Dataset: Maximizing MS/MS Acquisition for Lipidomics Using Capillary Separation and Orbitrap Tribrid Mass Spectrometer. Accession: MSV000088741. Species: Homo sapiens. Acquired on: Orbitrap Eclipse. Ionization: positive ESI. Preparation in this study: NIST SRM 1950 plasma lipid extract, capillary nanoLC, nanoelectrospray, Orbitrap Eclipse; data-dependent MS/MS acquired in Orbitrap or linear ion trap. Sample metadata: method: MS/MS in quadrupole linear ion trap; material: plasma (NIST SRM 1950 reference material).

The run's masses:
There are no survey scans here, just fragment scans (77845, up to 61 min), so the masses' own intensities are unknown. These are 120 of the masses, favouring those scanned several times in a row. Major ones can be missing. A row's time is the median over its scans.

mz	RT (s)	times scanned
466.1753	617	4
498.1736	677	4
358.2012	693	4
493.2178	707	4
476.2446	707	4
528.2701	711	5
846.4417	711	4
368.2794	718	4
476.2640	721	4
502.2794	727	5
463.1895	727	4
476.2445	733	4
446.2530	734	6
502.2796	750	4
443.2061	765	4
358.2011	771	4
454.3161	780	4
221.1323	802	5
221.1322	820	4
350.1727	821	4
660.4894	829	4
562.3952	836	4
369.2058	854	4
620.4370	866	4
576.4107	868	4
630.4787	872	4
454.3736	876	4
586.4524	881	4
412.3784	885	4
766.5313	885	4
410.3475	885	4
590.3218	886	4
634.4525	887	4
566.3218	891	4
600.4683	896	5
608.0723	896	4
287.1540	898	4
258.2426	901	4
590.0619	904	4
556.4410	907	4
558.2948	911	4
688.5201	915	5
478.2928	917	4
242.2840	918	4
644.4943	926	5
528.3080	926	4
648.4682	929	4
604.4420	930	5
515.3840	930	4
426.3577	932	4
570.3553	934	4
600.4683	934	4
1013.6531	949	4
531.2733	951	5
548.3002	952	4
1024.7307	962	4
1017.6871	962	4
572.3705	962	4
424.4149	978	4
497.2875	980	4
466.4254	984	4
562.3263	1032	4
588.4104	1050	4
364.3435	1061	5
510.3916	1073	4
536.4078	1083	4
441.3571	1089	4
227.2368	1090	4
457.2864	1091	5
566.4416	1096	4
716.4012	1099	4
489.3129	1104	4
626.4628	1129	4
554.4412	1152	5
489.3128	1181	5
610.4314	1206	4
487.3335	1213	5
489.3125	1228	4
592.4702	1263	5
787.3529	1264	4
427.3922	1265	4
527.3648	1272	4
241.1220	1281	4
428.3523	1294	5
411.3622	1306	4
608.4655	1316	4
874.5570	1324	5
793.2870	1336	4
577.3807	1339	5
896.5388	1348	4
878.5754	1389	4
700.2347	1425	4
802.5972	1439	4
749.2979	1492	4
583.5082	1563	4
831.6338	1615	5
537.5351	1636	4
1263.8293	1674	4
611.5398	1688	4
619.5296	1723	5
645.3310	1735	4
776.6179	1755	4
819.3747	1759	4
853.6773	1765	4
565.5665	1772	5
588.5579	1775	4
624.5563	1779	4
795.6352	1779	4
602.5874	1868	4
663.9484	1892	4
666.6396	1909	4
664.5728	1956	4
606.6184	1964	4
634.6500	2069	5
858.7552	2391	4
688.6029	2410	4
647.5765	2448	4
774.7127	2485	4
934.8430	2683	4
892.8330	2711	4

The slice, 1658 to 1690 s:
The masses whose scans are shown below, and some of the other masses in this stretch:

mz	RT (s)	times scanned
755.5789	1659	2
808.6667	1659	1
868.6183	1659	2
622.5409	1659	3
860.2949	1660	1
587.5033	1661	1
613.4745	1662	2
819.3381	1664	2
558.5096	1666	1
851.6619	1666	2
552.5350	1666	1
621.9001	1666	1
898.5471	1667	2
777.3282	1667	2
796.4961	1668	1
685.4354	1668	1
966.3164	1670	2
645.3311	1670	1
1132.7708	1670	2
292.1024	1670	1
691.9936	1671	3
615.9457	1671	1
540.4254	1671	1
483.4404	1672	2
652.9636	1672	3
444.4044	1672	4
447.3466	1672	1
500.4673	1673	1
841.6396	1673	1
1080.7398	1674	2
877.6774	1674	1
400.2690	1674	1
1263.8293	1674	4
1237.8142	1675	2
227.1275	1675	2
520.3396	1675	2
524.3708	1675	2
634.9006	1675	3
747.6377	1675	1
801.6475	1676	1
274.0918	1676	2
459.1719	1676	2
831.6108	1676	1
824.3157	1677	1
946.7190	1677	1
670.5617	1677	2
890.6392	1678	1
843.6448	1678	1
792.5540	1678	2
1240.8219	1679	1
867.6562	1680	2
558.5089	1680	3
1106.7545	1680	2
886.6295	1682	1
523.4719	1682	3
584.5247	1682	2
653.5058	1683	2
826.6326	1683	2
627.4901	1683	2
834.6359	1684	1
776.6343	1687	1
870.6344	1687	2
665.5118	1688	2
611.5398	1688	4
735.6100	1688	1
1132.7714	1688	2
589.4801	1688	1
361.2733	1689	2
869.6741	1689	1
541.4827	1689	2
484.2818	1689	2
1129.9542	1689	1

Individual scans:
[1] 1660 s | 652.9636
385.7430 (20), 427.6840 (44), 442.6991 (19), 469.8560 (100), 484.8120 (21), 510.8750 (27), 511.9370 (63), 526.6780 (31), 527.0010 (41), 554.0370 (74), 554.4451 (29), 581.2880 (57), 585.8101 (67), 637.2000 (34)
Reads as inorganic or metal-containing ion.

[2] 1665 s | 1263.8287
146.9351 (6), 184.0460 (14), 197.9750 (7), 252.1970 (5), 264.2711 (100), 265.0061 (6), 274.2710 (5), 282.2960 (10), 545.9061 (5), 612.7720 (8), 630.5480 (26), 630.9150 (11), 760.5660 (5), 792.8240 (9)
Best ion formula, uncertain: C65H119N2O21+.

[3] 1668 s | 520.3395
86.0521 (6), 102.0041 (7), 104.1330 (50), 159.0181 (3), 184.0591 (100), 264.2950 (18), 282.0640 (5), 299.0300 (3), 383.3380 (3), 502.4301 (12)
Ion C26H51NO7P+, likely [M+H]+ of C26H50NO7P; structure open. Class: Glycerophospholipids. A better scan would help confirm this.
Peak assignments:
- 184.0591 C8H10NO4+

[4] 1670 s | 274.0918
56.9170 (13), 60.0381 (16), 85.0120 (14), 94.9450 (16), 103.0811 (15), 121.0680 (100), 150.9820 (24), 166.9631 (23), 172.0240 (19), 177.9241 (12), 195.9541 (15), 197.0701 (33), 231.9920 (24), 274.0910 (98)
No annotation.

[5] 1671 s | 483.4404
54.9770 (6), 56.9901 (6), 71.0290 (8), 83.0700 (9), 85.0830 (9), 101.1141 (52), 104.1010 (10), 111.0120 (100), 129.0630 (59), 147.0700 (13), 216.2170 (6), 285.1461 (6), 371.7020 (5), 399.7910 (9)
Composition C30H59O4+; not identified further. A better scan would help confirm this. Some main peaks are unassigned, so the spectrum may be mixed.

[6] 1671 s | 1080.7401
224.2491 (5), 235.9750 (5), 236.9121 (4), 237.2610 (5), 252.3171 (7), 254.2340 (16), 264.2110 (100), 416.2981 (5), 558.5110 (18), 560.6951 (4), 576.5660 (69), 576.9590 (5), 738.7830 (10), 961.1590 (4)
Best ion formula, uncertain: C56H106NO18+. Some main peaks are unassigned, so the spectrum may be mixed.

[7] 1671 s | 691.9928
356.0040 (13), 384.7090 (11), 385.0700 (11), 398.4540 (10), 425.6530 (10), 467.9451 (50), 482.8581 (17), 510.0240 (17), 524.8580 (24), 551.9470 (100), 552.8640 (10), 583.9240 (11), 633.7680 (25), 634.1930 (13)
Reads as inorganic or metal-containing ion.

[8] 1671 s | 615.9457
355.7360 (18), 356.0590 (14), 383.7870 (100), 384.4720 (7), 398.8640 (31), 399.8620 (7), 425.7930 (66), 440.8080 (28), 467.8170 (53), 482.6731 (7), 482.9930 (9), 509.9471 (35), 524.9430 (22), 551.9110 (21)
Reads as inorganic or metal-containing ion.

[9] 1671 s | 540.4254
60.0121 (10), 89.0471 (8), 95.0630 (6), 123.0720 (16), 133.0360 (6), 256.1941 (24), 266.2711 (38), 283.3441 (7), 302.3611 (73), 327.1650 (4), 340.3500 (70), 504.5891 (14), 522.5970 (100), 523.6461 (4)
Best ion formula, uncertain: C31H58NO6+. Some main peaks are unassigned, so the spectrum may be mixed.

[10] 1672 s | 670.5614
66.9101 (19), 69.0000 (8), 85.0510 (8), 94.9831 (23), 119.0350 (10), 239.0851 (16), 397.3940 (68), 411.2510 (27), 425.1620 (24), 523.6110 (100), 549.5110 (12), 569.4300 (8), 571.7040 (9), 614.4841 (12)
Best ion formula, uncertain: C39H76NO7+. A better scan would help confirm this. Some main peaks are unassigned, so the spectrum may be mixed.

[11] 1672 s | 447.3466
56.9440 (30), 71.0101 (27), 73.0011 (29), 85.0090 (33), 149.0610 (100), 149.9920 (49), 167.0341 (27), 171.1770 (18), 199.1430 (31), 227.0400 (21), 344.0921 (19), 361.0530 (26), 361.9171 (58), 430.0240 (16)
Best ion formula, uncertain: C28H47O4+. Some main peaks are unassigned, so the spectrum may be mixed.

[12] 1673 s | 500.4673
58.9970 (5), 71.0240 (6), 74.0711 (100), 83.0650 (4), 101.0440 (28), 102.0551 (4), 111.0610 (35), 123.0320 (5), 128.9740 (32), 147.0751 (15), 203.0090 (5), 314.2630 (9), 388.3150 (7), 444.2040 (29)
No confident match or formula.

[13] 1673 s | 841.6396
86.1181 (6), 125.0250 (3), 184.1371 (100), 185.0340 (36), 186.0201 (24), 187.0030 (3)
Best ion formula, uncertain: C47H90N2O8P+. A better scan would help confirm this.

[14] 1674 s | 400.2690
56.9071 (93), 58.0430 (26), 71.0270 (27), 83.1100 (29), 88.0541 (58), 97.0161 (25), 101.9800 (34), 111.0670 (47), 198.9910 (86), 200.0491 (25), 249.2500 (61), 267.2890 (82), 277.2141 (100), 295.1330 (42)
Best ion formula, uncertain: C21H38NO6+. Some main peaks are unassigned, so the spectrum may be mixed.

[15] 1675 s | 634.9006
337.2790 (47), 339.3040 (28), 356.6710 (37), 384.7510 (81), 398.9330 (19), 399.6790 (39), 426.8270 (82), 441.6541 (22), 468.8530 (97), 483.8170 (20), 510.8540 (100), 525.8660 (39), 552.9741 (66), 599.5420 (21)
Reads as inorganic or metal-containing ion.

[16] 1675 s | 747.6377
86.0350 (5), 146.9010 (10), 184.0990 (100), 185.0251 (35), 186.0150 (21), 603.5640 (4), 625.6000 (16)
A weak lead: SM 37:0;O2, C42H87N2O6P, [M+H]+.
Peak assignments:
- 186.0150 C3H9NO6P+
- 184.0990 C12H12N2+•

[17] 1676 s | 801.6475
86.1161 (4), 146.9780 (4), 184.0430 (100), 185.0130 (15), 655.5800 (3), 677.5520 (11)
Best ion formula, uncertain: C45H90N2O7P+. A better scan would help confirm this.

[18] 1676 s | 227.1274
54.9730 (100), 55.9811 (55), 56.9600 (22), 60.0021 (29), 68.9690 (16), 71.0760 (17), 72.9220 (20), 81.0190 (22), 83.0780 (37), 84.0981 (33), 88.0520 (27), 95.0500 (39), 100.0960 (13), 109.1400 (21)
Composition C12H19O4+; not identified further. A better scan would help confirm this. Some main peaks are unassigned, so the spectrum may be mixed.

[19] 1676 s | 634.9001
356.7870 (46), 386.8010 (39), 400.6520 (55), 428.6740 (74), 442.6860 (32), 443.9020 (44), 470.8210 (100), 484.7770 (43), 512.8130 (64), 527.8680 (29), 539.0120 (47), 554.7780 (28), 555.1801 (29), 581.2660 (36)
Reads as inorganic or metal-containing ion.

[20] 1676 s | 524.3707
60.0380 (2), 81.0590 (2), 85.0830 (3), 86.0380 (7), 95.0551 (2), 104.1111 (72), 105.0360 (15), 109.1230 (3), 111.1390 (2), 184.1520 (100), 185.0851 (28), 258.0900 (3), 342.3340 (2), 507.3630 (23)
Composition C26H55NO7P+; not identified further. Some main peaks are unassigned, so the spectrum may be mixed.

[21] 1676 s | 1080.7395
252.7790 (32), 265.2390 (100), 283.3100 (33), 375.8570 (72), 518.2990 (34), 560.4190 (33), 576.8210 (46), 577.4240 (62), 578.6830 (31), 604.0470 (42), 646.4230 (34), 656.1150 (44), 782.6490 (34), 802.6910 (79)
Best ion formula, uncertain: C56H106NO18+. A better scan would help confirm this. Some main peaks are unassigned, so the spectrum may be mixed.

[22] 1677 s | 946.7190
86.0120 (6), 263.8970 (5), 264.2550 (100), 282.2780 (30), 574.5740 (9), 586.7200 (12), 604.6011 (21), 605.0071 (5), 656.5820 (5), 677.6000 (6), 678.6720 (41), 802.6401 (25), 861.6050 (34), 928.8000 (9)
Best ion formula, uncertain: C52H100NO13+. Some main peaks are unassigned, so the spectrum may be mixed.

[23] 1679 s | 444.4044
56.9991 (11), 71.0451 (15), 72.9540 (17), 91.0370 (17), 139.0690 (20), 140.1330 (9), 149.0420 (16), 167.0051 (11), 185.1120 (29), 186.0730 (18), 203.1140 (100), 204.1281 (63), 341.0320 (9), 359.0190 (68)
Best ion formula, uncertain: C26H54NO4+. Some main peaks are unassigned, so the spectrum may be mixed.

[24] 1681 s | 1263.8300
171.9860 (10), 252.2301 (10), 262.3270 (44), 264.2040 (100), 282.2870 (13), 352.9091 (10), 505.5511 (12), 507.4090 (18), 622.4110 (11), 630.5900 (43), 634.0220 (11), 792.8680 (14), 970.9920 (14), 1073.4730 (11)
Best ion formula, uncertain: C65H119N2O21+. Some main peaks are unassigned, so the spectrum may be mixed.

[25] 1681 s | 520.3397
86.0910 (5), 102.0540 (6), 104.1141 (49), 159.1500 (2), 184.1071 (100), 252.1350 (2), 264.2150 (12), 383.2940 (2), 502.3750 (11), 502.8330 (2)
Composition C26H51NO7P+; not identified further. A better scan would help confirm this. Some main peaks are unassigned, so the spectrum may be mixed.

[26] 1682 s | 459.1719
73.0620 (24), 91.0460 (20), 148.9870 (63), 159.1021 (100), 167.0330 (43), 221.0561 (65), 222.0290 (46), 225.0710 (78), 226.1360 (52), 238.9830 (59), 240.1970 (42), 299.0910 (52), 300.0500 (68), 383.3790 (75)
Not annotated.

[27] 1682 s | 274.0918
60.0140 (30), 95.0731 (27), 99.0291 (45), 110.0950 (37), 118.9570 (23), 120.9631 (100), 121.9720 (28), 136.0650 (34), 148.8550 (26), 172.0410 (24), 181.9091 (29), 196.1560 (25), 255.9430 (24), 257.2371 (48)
Unassigned.

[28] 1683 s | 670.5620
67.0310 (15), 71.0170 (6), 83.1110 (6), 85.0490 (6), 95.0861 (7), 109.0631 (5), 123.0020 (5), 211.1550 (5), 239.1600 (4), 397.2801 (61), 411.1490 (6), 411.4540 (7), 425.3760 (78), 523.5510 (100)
Composition C39H76NO7+; not identified further. A better scan would help confirm this.

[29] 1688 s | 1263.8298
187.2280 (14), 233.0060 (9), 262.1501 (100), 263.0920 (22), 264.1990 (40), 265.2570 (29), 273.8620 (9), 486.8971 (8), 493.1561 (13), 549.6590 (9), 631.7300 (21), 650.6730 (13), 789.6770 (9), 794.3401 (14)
Best ion formula, uncertain: C65H119N2O21+. A better scan would help confirm this.

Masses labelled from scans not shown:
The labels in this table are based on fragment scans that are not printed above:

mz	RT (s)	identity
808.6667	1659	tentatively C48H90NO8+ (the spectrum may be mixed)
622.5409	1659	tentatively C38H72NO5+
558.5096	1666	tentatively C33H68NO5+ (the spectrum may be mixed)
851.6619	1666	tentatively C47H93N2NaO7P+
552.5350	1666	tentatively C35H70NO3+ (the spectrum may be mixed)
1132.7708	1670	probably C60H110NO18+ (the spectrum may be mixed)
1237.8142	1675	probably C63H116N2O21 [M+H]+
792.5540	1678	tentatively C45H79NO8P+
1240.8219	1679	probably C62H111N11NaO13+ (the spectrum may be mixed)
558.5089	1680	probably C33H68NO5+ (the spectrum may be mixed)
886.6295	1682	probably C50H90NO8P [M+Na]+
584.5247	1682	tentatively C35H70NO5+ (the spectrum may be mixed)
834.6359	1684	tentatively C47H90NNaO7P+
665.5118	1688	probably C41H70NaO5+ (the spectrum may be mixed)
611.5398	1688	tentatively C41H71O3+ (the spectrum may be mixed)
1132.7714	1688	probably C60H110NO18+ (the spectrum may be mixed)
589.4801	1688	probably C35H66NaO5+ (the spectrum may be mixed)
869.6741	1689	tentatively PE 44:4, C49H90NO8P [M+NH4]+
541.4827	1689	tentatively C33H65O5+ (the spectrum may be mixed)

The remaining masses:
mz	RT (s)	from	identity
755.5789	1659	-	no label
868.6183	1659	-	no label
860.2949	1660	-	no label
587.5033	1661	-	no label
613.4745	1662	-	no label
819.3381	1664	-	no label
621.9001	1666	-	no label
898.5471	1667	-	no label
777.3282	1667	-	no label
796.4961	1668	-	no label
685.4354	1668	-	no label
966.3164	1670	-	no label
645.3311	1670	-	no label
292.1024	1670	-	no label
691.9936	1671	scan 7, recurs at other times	probably an inorganic or metal-containing ion (perhaps background, or a peak's tail)
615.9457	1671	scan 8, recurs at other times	probably an inorganic or metal-containing ion (perhaps background, or a peak's tail)
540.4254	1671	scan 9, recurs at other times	tentatively C31H58NO6+ (the spectrum may be mixed) (perhaps background, or a peak's tail)
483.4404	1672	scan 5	probably C30H59O4+ (the spectrum may be mixed)
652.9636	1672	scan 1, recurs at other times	probably an inorganic or metal-containing ion (perhaps background, or a peak's tail)
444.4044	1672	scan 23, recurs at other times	tentatively C26H54NO4+ (the spectrum may be mixed) (perhaps background, or a peak's tail)
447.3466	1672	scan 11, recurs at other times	tentatively C28H47O4+ (the spectrum may be mixed) (perhaps background, or a peak's tail)
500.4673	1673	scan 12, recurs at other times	no label (perhaps background, or a peak's tail)
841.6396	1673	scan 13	tentatively C47H90N2O8P+
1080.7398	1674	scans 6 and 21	tentatively C56H106NO18+ (the spectrum may be mixed)
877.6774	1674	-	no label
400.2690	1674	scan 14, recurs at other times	tentatively C21H38NO6+ (the spectrum may be mixed) (perhaps background, or a peak's tail)
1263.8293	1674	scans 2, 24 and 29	tentatively C65H119N2O21+
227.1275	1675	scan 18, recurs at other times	probably C12H19O4+ (the spectrum may be mixed) (perhaps background, or a peak's tail)
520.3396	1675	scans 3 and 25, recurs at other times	probably C26H50NO7P [M+H]+ (perhaps background, or a peak's tail)
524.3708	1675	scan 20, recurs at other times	probably C26H55NO7P+ (the spectrum may be mixed) (perhaps background, or a peak's tail)
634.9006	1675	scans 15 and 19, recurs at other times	probably an inorganic or metal-containing ion (perhaps background, or a peak's tail)
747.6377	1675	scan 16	tentatively SM 37:0;O2, C42H87N2O6P [M+H]+
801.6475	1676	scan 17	tentatively C45H90N2O7P+
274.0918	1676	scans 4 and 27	no label
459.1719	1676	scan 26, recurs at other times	no label (perhaps background, or a peak's tail)
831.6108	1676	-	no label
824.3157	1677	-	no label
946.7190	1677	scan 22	tentatively C52H100NO13+ (the spectrum may be mixed)
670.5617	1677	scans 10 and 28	tentatively C39H76NO7+ (the spectrum may be mixed)
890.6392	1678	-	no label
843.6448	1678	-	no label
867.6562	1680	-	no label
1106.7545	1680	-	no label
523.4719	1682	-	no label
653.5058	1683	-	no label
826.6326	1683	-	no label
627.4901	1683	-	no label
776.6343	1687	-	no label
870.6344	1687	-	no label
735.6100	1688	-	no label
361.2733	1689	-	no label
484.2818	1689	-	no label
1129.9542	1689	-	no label